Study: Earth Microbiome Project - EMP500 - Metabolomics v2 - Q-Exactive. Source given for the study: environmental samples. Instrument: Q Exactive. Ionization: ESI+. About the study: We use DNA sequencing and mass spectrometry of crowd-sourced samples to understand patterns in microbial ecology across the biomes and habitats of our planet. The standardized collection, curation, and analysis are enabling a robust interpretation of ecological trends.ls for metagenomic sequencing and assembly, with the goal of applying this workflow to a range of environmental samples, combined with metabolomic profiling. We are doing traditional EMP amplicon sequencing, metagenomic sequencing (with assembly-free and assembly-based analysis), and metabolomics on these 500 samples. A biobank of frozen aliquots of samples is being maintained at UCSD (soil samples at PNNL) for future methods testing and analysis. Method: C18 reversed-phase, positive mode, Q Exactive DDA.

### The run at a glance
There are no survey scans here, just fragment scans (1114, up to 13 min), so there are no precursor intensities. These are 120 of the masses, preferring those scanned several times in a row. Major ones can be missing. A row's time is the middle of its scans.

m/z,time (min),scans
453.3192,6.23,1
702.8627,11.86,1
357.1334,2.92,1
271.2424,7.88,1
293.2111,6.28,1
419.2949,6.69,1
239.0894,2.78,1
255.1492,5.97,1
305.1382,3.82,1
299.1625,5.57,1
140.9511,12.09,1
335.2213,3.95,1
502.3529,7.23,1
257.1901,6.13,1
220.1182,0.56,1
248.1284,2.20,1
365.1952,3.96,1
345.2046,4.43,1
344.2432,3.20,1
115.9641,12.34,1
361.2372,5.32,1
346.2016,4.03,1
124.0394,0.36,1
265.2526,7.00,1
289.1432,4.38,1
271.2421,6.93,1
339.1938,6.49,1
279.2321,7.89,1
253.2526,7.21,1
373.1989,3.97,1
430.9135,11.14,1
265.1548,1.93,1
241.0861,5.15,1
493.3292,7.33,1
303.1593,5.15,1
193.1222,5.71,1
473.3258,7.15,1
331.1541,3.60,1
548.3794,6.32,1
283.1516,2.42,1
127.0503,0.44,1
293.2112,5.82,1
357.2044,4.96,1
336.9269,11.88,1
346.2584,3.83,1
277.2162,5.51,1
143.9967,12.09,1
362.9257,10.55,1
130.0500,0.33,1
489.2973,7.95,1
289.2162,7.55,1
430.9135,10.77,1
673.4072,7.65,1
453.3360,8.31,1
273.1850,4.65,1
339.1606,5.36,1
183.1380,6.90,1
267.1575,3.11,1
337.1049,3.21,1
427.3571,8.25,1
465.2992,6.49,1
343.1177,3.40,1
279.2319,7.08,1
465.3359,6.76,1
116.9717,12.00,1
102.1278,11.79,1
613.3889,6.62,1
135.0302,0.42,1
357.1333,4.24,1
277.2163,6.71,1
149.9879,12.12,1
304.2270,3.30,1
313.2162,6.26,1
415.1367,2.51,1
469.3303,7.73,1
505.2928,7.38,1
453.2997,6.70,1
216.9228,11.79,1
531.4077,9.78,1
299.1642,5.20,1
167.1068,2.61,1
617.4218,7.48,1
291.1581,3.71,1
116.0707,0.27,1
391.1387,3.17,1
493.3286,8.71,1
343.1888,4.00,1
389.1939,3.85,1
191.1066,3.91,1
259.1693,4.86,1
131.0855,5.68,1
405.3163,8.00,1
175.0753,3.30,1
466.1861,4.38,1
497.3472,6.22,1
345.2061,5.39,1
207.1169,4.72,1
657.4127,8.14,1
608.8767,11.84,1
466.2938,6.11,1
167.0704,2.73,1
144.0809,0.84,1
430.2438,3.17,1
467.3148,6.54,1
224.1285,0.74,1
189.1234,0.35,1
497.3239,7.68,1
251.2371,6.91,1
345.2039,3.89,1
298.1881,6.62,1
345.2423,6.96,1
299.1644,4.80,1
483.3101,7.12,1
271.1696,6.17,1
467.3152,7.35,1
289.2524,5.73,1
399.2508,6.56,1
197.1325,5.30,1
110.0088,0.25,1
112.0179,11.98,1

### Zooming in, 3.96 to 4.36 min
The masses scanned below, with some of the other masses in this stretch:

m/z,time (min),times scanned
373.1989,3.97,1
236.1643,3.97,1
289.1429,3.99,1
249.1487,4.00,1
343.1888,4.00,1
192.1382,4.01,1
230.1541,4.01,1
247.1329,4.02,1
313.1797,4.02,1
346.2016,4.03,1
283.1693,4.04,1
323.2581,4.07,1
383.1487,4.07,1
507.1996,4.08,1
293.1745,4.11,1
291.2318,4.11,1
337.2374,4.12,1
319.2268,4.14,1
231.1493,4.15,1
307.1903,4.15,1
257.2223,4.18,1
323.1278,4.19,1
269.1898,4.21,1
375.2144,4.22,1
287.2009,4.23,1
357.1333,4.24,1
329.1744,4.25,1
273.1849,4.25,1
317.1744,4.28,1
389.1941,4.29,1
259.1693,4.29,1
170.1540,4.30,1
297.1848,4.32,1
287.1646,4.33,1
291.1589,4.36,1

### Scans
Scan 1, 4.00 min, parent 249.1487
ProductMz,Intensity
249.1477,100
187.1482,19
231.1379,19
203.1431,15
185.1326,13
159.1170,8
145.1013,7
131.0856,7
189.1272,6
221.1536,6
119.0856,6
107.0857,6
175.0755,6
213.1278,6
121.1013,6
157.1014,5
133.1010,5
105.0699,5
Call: Ion C15H21O3+, likely [M+H]+ of C15H20O3; structure open. (p = 0.77). Class: Prenol lipids.
Peak assignments: 105.0699 = C8H9+ | 107.0857 = C8H11+ | 119.0856 = C9H11+ | 175.0755 = C11H11O2+ | 185.1326 = C14H17+ | 187.1482 = C14H19+ | 189.1272 = C13H17O+ | 203.1431 = C14H19O+ | 213.1278 = C15H17O+ | 221.1536 = C14H21O2+ | 231.1379 = C15H19O2+ | 249.1477 = C15H21O3+ (precursor)

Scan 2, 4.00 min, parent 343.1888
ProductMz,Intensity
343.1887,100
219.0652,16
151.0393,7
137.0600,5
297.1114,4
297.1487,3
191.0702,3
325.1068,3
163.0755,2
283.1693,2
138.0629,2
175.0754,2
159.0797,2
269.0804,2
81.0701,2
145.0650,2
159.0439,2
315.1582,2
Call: Ion formula probably C19H28NaO4+. This ion alone may not settle the call.

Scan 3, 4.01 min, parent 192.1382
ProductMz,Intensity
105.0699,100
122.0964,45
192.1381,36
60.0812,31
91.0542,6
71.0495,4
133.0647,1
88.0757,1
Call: Ion C12H18NO+, likely [M+H]+ of C12H17NO; structure open. (p = 0.94).
Peak assignments: 60.0812 = C3H10N+ | 71.0495 = C4H7O+ | 91.0542 = C7H7+ | 105.0699 = C8H9+ | 122.0964 = C8H12N+ | 192.1381 = C12H18NO+ (precursor)

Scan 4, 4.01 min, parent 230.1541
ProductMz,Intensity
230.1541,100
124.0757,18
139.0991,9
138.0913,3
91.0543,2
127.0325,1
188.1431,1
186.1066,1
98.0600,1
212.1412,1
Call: Ion C15H20NO+, likely [M+H]+ of C15H19NO; structure open. (p = 0.80).
Peak assignments: 91.0543 = C7H7+ | 98.0600 = C5H8NO+ | 124.0757 = C7H10NO+ | 138.0913 = C8H12NO+ | 188.1431 = C13H18N+ | 230.1541 = C15H20NO+ (precursor)

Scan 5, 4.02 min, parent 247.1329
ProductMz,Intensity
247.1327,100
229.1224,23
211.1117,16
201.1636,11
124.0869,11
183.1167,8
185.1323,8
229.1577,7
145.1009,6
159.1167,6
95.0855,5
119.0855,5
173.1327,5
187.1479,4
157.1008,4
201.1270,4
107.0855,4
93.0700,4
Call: The ion is C15H19O3+. (p = 1.00).
Peak assignments: 93.0700 = C7H9+ | 95.0855 = C7H11+ | 107.0855 = C8H11+ | 119.0855 = C9H11+ | 183.1167 = C14H15+ | 185.1323 = C14H17+ | 201.1270 = C14H17O+ | 211.1117 = C15H15O+ | 229.1224 = C15H17O2+ | 247.1327 = C15H19O3+ (precursor)

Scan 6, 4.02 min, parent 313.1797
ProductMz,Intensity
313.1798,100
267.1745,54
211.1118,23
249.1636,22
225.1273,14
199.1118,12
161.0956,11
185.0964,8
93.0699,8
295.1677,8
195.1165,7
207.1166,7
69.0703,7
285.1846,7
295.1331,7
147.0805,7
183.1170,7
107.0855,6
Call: The ion is C20H25O3+. (p = 1.00).
Peak assignments: 69.0703 = C5H9+ | 93.0699 = C7H9+ | 107.0855 = C8H11+ | 147.0805 = C10H11O+ | 161.0956 = C11H13O+ | 183.1170 = C14H15+ | 185.0964 = C13H13O+ | 195.1165 = C15H15+ | 199.1118 = C14H15O+ | 207.1166 = C16H15+ | 211.1118 = C15H15O+ | 225.1273 = C16H17O+ | 249.1636 = C19H21+ | 267.1745 = C19H23O+ | 285.1846 = C19H25O2+ | 313.1798 = C20H25O3+ (precursor)

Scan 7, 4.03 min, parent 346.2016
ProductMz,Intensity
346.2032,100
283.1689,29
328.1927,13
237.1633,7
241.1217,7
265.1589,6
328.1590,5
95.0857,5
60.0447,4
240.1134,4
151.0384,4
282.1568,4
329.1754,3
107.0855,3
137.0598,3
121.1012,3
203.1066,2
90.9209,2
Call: The ion is C20H28NO4+. (p = 0.96).
Peak assignments: 60.0447 = C2H6NO+ | 95.0857 = C7H11+ | 107.0855 = C8H11+ | 137.0598 = C8H9O2+ | 151.0384 = C8H7O3+ | 203.1066 = C13H15O2+ | 237.1633 = C18H21+ | 241.1217 = C16H17O2+ | 265.1589 = C19H21O+ | 283.1689 = C19H23O2+ | 329.1754 = C20H25O4+ | 346.2032 = C20H28NO4+ (precursor)

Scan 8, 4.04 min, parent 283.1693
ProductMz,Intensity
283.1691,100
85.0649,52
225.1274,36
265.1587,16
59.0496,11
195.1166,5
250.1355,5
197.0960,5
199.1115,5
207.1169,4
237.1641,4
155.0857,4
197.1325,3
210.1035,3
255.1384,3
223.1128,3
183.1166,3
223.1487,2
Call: The ion is C19H23O2+. (p = 1.00).
Peak assignments: 59.0496 = C3H7O+ | 85.0649 = C5H9O+ | 155.0857 = C12H11+ | 183.1166 = C14H15+ | 195.1166 = C15H15+ | 197.0960 = C14H13O+ | 197.1325 = C15H17+ | 199.1115 = C14H15O+ | 207.1169 = C16H15+ | 223.1128 = C16H15O+ | 223.1487 = C17H19+ | 225.1274 = C16H17O+ | 237.1641 = C18H21+ | 255.1384 = C17H19O2+ | 265.1587 = C19H21O+ | 283.1691 = C19H23O2+ (precursor)

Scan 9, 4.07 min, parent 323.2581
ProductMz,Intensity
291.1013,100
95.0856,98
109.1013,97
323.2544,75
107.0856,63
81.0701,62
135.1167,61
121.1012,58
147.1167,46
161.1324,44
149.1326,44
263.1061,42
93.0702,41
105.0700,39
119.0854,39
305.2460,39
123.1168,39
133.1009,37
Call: Ion C20H35O3+, likely [M+H]+ of C20H34O3; structure open. (p = 0.82).
Candidates for C20H34O3 [M+H]+, with the chance of each: CC1(O)CC23CCC4C(CO)(CO)CCCC4(C)C2CCC1C3, p=9% | CC1(CO)C(O)CCC2(C)C3CCC4CC3(CCC12)CC4CO, p=4% | none of these, p=87%
Peak assignments: 81.0701 = C6H9+ | 93.0702 = C7H9+ | 95.0856 = C7H11+ | 105.0700 = C8H9+ | 107.0856 = C8H11+ | 109.1013 = C8H13+ | 119.0854 = C9H11+ | 123.1168 = C9H15+ | 149.1326 = C11H17+ | 161.1324 = C12H17+ | 323.2544 = C20H35O3+ (precursor)

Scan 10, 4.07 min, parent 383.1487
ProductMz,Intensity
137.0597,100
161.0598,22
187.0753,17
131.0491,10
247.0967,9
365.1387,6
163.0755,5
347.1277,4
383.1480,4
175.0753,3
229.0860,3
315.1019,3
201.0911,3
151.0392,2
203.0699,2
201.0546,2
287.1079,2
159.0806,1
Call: The ion is C22H23O6+. (p = 1.00).
Peak assignments: 131.0491 = C9H7O+ | 137.0597 = C8H9O2+ | 161.0598 = C10H9O2+ | 163.0755 = C10H11O2+ | 187.0753 = C12H11O2+ | 247.0967 = C14H15O4+ | 347.1277 = C22H19O4+ | 365.1387 = C22H21O5+ | 383.1480 = C22H23O6+ (precursor)

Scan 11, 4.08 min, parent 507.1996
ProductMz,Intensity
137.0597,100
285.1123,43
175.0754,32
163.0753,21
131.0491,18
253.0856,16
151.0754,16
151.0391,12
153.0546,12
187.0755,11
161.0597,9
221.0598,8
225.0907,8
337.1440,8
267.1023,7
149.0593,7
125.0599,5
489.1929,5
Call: Ion C29H31O8+, likely [M+H]+ of C29H30O8; structure open. (p = 0.93).
Peak assignments: 125.0599 = C7H9O2+ | 131.0491 = C9H7O+ | 137.0597 = C8H9O2+ | 149.0593 = C9H9O2+ | 151.0391 = C8H7O3+ | 151.0754 = C9H11O2+ | 153.0546 = C8H9O3+ | 161.0597 = C10H9O2+ | 163.0753 = C10H11O2+ | 175.0754 = C11H11O2+ | 187.0755 = C12H11O2+ | 221.0598 = C15H9O2+ | 225.0907 = C15H13O2+ | 253.0856 = C16H13O3+ | 267.1023 = C17H15O3+ | 285.1123 = C17H17O4+ | 337.1440 = C21H21O4+

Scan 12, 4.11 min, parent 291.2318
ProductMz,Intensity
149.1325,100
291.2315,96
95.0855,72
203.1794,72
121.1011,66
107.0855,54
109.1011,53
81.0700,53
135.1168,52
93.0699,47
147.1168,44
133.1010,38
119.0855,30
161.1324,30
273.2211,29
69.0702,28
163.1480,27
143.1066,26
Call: The ion is C19H31O2+. (p = 1.00).
Peak assignments: 69.0702 = C5H9+ | 81.0700 = C6H9+ | 93.0699 = C7H9+ | 95.0855 = C7H11+ | 107.0855 = C8H11+ | 109.1011 = C8H13+ | 119.0855 = C9H11+ | 143.1066 = C8H15O2+ | 149.1325 = C11H17+ | 161.1324 = C12H17+ | 163.1480 = C12H19+ | 203.1794 = C15H23+ | 273.2211 = C19H29O+ | 291.2315 = C19H31O2+ (precursor)

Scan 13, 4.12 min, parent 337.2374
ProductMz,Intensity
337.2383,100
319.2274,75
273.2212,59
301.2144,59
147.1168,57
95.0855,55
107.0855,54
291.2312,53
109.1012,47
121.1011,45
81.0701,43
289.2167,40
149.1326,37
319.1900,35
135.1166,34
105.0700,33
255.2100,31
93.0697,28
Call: Ion C20H33O4+, likely [M+H]+ of C20H32O4; structure open. (p = 0.92).
Peak assignments: 81.0701 = C6H9+ | 93.0697 = C7H9+ | 95.0855 = C7H11+ | 105.0700 = C8H9+ | 107.0855 = C8H11+ | 109.1012 = C8H13+ | 149.1326 = C11H17+ | 255.2100 = C19H27+ | 273.2212 = C19H29O+ | 289.2167 = C19H29O2+ | 291.2312 = C19H31O2+ | 319.2274 = C20H31O3+ | 337.2383 = C20H33O4+ (precursor)

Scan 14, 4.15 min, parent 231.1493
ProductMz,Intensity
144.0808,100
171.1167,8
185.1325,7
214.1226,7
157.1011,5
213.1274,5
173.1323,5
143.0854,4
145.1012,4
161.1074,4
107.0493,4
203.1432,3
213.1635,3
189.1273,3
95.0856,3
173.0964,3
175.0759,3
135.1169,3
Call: [M+H]+ of C14H18N2O; a weak lead is tryptamine-C4:0, CCCC(=O)NCCc1c[nH]c2ccccc12 or something close to it. (p = 0.52). Class: Indoles and derivatives.
Candidates for C14H18N2O [M+H]+, with the chance of each: tryptamine-C4:0, CCCC(=O)NCCc1c[nH]c2ccccc12, p=32% | N-[2-(1H-indol-3-yl)ethyl]-2-methylpropanamide, CC(C)C(=O)NCCc1c[nH]c2ccccc12, p=16% | none of these, p=52%
Peak assignments: 143.0854 = C11H11+ | 144.0808 = C10H10N+ | 214.1226 = C14H16NO+

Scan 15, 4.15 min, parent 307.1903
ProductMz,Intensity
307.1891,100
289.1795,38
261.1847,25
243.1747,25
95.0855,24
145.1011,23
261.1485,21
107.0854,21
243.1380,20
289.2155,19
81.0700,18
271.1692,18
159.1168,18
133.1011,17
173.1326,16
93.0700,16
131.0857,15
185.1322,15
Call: The ion is C18H27O4+. (p = 1.00).
Peak assignments: 81.0700 = C6H9+ | 93.0700 = C7H9+ | 95.0855 = C7H11+ | 107.0854 = C8H11+ | 185.1322 = C14H17+ | 243.1380 = C16H19O2+ | 243.1747 = C17H23O+ | 261.1485 = C16H21O3+ | 261.1847 = C17H25O2+ | 271.1692 = C18H23O2+ | 289.1795 = C18H25O3+ | 307.1891 = C18H27O4+ (precursor)

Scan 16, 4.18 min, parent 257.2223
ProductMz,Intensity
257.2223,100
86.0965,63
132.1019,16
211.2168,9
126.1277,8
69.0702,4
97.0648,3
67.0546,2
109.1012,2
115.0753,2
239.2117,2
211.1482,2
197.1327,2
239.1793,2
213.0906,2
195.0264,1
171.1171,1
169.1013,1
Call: Ion C14H29N2O2+, likely [M+H]+ of C14H28N2O2; structure open. (p = 0.90).
Peak assignments: 69.0702 = C5H9+ | 86.0965 = C5H12N+ | 97.0648 = C6H9O+ | 126.1277 = C8H16N+ | 132.1019 = C6H14NO2+ | 211.2168 = C13H27N2+ | 257.2223 = C14H29N2O2+ (precursor)

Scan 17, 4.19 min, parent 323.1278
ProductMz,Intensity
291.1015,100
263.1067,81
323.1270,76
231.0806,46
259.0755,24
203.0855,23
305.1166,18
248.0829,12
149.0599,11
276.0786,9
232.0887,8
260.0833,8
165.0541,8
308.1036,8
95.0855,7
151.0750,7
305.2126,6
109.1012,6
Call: The ion is C20H19O4+. (p = 1.00).
Peak assignments: 95.0855 = C7H11+ | 109.1012 = C8H13+ | 149.0599 = C9H9O2+ | 151.0750 = C9H11O2+ | 165.0541 = C9H9O3+ | 203.0855 = C16H11+ | 231.0806 = C17H11O+ | 248.0829 = C17H12O2+• | 259.0755 = C18H11O2+ | 263.1067 = C18H15O2+ | 291.1015 = C19H15O3+ | 305.1166 = C20H17O3+ | 323.1270 = C20H19O4+ (precursor)

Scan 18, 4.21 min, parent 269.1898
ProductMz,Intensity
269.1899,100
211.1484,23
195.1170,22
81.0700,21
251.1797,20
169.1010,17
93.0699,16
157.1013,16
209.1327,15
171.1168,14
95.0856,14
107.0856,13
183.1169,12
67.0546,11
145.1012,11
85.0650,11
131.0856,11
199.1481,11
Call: The ion is C19H25O+. (p = 1.00).
Peak assignments: 67.0546 = C5H7+ | 81.0700 = C6H9+ | 85.0650 = C5H9O+ | 93.0699 = C7H9+ | 95.0856 = C7H11+ | 107.0856 = C8H11+ | 169.1010 = C13H13+ | 183.1169 = C14H15+ | 195.1170 = C15H15+ | 199.1481 = C15H19+ | 209.1327 = C16H17+ | 211.1484 = C16H19+ | 251.1797 = C19H23+ | 269.1899 = C19H25O+ (precursor)

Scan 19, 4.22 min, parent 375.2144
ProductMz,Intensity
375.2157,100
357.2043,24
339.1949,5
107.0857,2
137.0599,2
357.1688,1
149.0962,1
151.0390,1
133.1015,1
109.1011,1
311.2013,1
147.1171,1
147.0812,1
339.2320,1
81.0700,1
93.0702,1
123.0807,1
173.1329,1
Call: Ion C20H32NaO5+, likely [M+Na]+ of C20H32O5; structure open. (p = 0.98).
Peak assignments: 81.0700 = C6H9+ | 93.0702 = C7H9+ | 107.0857 = C8H11+ | 109.1011 = C8H13+ | 123.0807 = C8H11O+ | 137.0599 = C8H9O2+ | 147.0812 = C10H11O+ | 149.0962 = C10H13O+ | 151.0390 = C8H7O3+ | 357.2043 = C20H30NaO4+ | 375.2157 = C20H32NaO5+ (precursor)

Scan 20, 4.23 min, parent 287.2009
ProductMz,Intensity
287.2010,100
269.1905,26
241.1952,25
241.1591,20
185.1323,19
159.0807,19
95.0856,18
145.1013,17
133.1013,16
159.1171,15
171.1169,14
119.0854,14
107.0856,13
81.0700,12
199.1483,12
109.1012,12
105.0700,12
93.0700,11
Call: The ion is C19H27O2+. (p = 1.00).
Peak assignments: 81.0700 = C6H9+ | 93.0700 = C7H9+ | 95.0856 = C7H11+ | 105.0700 = C8H9+ | 107.0856 = C8H11+ | 109.1012 = C8H13+ | 119.0854 = C9H11+ | 159.0807 = C11H11O+ | 185.1323 = C14H17+ | 199.1483 = C15H19+ | 241.1591 = C17H21O+ | 241.1952 = C18H25+ | 269.1905 = C19H25O+ | 287.2010 = C19H27O2+ (precursor)

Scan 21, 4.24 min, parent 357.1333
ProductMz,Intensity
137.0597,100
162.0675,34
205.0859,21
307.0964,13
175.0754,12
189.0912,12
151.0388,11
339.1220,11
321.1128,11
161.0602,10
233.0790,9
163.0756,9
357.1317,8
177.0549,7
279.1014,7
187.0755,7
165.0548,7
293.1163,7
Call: The ion is C20H21O6+. (p = 1.00).
Peak assignments: 137.0597 = C8H9O2+ | 151.0388 = C8H7O3+ | 161.0602 = C10H9O2+ | 162.0675 = C10H10O2+• | 163.0756 = C10H11O2+ | 165.0548 = C9H9O3+ | 175.0754 = C11H11O2+ | 177.0549 = C10H9O3+ | 187.0755 = C12H11O2+ | 189.0912 = C12H13O2+ | 205.0859 = C12H13O3+ | 279.1014 = C18H15O3+ | 293.1163 = C19H17O3+ | 307.0964 = C19H15O4+ | 321.1128 = C20H17O4+ | 339.1220 = C20H19O5+ | 357.1317 = C20H21O6+ (precursor)

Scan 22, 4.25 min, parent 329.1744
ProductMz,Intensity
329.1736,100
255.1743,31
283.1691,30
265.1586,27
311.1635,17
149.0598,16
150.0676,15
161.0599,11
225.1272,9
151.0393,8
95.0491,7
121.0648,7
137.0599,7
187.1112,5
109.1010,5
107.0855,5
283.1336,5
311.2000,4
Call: The ion is C20H25O4+. (p = 0.99).
Peak assignments: 95.0491 = C6H7O+ | 107.0855 = C8H11+ | 109.1010 = C8H13+ | 121.0648 = C8H9O+ | 137.0599 = C8H9O2+ | 149.0598 = C9H9O2+ | 150.0676 = C9H10O2+• | 151.0393 = C8H7O3+ | 161.0599 = C10H9O2+ | 187.1112 = C13H15O+ | 225.1272 = C16H17O+ | 255.1743 = C18H23O+ | 265.1586 = C19H21O+ | 283.1336 = C18H19O3+ | 283.1691 = C19H23O2+ | 311.1635 = C20H23O3+ | 329.1736 = C20H25O4+ (precursor)

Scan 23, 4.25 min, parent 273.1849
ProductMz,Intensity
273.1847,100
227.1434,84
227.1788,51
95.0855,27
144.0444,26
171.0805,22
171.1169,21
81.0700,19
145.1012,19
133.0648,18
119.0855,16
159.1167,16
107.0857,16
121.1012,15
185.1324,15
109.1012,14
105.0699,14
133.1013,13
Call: The ion is C18H25O2+. (p = 1.00).
Candidates, with the chance of each: 15,16-bisnor-13-oxo-8(17),11Elabdadien-19-oic acid, C=C1CCC2C(C)(C(=O)O)CCCC2(C)C1C=CC(C)=O as [M+H-H2O]+, p=11% | C=C1CCCC2(C)CC3OC(=O)C4(CC45CC5)C3CC12 as [M+H]+, p=3% | none of these, p=86%
Peak assignments: 81.0700 = C6H9+ | 95.0855 = C7H11+ | 105.0699 = C8H9+ | 107.0857 = C8H11+ | 109.1012 = C8H13+ | 119.0855 = C9H11+ | 133.0648 = C9H9O+ | 171.0805 = C12H11O+ | 185.1324 = C14H17+ | 227.1434 = C16H19O+ | 227.1788 = C17H23+ | 273.1847 = C18H25O2+ (precursor)

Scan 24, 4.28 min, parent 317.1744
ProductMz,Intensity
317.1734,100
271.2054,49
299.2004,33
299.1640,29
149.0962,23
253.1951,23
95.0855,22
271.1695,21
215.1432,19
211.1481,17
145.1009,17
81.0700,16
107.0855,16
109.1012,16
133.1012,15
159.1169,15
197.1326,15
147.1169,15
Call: Ion formula probably C17H26NaO4+. (p = 0.72).
Peak assignments: 81.0700 = C6H9+ | 95.0855 = C7H11+ | 107.0855 = C8H11+ | 109.1012 = C8H13+ | 149.0962 = C10H13O+ | 197.1326 = C15H17+ | 211.1481 = C16H19+ | 215.1432 = C15H19O+ | 317.1734 = C17H26NaO4+ (precursor)

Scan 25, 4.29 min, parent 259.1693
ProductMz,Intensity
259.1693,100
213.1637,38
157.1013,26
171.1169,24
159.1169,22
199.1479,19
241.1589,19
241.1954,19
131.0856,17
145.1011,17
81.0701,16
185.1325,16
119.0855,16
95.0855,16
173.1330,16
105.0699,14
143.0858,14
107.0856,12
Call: The ion is C17H23O2+. (p = 1.00).
Peak assignments: 81.0701 = C6H9+ | 95.0855 = C7H11+ | 105.0699 = C8H9+ | 107.0856 = C8H11+ | 119.0855 = C9H11+ | 143.0858 = C11H11+ | 185.1325 = C14H17+ | 199.1479 = C15H19+ | 213.1637 = C16H21+ | 241.1589 = C17H21O+ | 259.1693 = C17H23O2+ (precursor)

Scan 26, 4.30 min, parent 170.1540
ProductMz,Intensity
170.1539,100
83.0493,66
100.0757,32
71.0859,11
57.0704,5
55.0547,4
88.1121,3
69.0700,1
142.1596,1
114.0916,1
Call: The ion is C10H20NO+. (p = 1.00).
Peak assignments: 55.0547 = C4H7+ | 57.0704 = C4H9+ | 71.0859 = C5H11+ | 83.0493 = C5H7O+ | 100.0757 = C5H10NO+ | 170.1539 = C10H20NO+ (precursor)

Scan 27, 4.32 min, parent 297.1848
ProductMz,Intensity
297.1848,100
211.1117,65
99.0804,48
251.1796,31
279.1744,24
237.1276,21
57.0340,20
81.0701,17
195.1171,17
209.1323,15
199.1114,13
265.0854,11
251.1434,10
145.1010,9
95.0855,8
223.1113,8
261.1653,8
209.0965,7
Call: The ion is C20H25O2+. (p = 1.00).
Peak assignments: 57.0340 = C3H5O+ | 81.0701 = C6H9+ | 95.0855 = C7H11+ | 99.0804 = C6H11O+ | 195.1171 = C15H15+ | 199.1114 = C14H15O+ | 209.0965 = C15H13O+ | 209.1323 = C16H17+ | 211.1117 = C15H15O+ | 223.1113 = C16H15O+ | 237.1276 = C17H17O+ | 251.1434 = C18H19O+ | 251.1796 = C19H23+ | 279.1744 = C20H23O+ | 297.1848 = C20H25O2+ (precursor)

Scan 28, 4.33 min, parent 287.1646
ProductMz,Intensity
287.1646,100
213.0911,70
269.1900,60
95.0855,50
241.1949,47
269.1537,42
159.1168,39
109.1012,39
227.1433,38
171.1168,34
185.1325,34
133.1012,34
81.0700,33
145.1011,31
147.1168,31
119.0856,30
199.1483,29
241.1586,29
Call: The ion is C18H23O3+. (p = 0.93).
Peak assignments: 81.0700 = C6H9+ | 95.0855 = C7H11+ | 109.1012 = C8H13+ | 119.0856 = C9H11+ | 185.1325 = C14H17+ | 199.1483 = C15H19+ | 213.0911 = C14H13O2+ | 227.1433 = C16H19O+ | 241.1586 = C17H21O+ | 269.1537 = C18H21O2+ | 287.1646 = C18H23O3+ (precursor)

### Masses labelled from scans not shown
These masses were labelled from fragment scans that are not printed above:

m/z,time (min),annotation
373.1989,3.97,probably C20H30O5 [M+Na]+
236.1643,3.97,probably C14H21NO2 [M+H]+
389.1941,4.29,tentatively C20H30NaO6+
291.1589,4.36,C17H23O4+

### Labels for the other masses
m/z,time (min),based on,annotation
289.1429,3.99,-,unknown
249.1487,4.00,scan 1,probably C15H20O3 [M+H]+
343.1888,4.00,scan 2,tentatively C19H28NaO4+
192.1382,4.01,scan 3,probably C12H17NO [M+H]+
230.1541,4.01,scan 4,probably C15H19NO [M+H]+
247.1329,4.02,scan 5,C15H19O3+
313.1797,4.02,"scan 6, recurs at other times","C20H25O3+ (perhaps background, or a peak's tail)"
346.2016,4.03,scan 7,C20H28NO4+
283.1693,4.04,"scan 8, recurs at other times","C19H23O2+ (perhaps background, or a peak's tail)"
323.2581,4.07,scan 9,probably C20H34O3 [M+H]+
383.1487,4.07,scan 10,C22H23O6+
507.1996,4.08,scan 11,probably C29H30O8 [M+H]+
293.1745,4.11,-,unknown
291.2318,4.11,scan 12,C19H31O2+
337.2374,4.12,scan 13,probably C20H32O4 [M+H]+
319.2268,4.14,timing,probably [M+H-H2O]+ of the molecule that gives 337.2374 (C20H32O4)
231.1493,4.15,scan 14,"tentatively tryptamine-C4:0 or an isomer, C14H18N2O [M+H]+"
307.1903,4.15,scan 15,C18H27O4+
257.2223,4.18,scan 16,probably C14H28N2O2 [M+H]+
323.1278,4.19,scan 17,C20H19O4+
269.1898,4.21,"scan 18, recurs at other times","C19H25O+ (perhaps background, or a peak's tail)"
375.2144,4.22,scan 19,probably C20H32O5 [M+Na]+
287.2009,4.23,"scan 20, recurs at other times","C19H27O2+ (perhaps background, or a peak's tail)"
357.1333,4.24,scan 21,C20H21O6+
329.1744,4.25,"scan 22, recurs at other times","C20H25O4+ (perhaps background, or a peak's tail)"
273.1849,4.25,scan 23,C18H25O2+
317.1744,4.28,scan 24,tentatively C17H26NaO4+
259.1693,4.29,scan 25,C17H23O2+
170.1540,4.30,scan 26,C10H20NO+
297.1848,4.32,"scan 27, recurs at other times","C20H25O2+ (perhaps background, or a peak's tail)"
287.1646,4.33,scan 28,C18H23O3+

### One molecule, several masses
- At 4.12 min, 2 masses probably come from one molecule, C20H32O4: 337.2374 [M+H]+ and 319.2268 [M+H-H2O]+.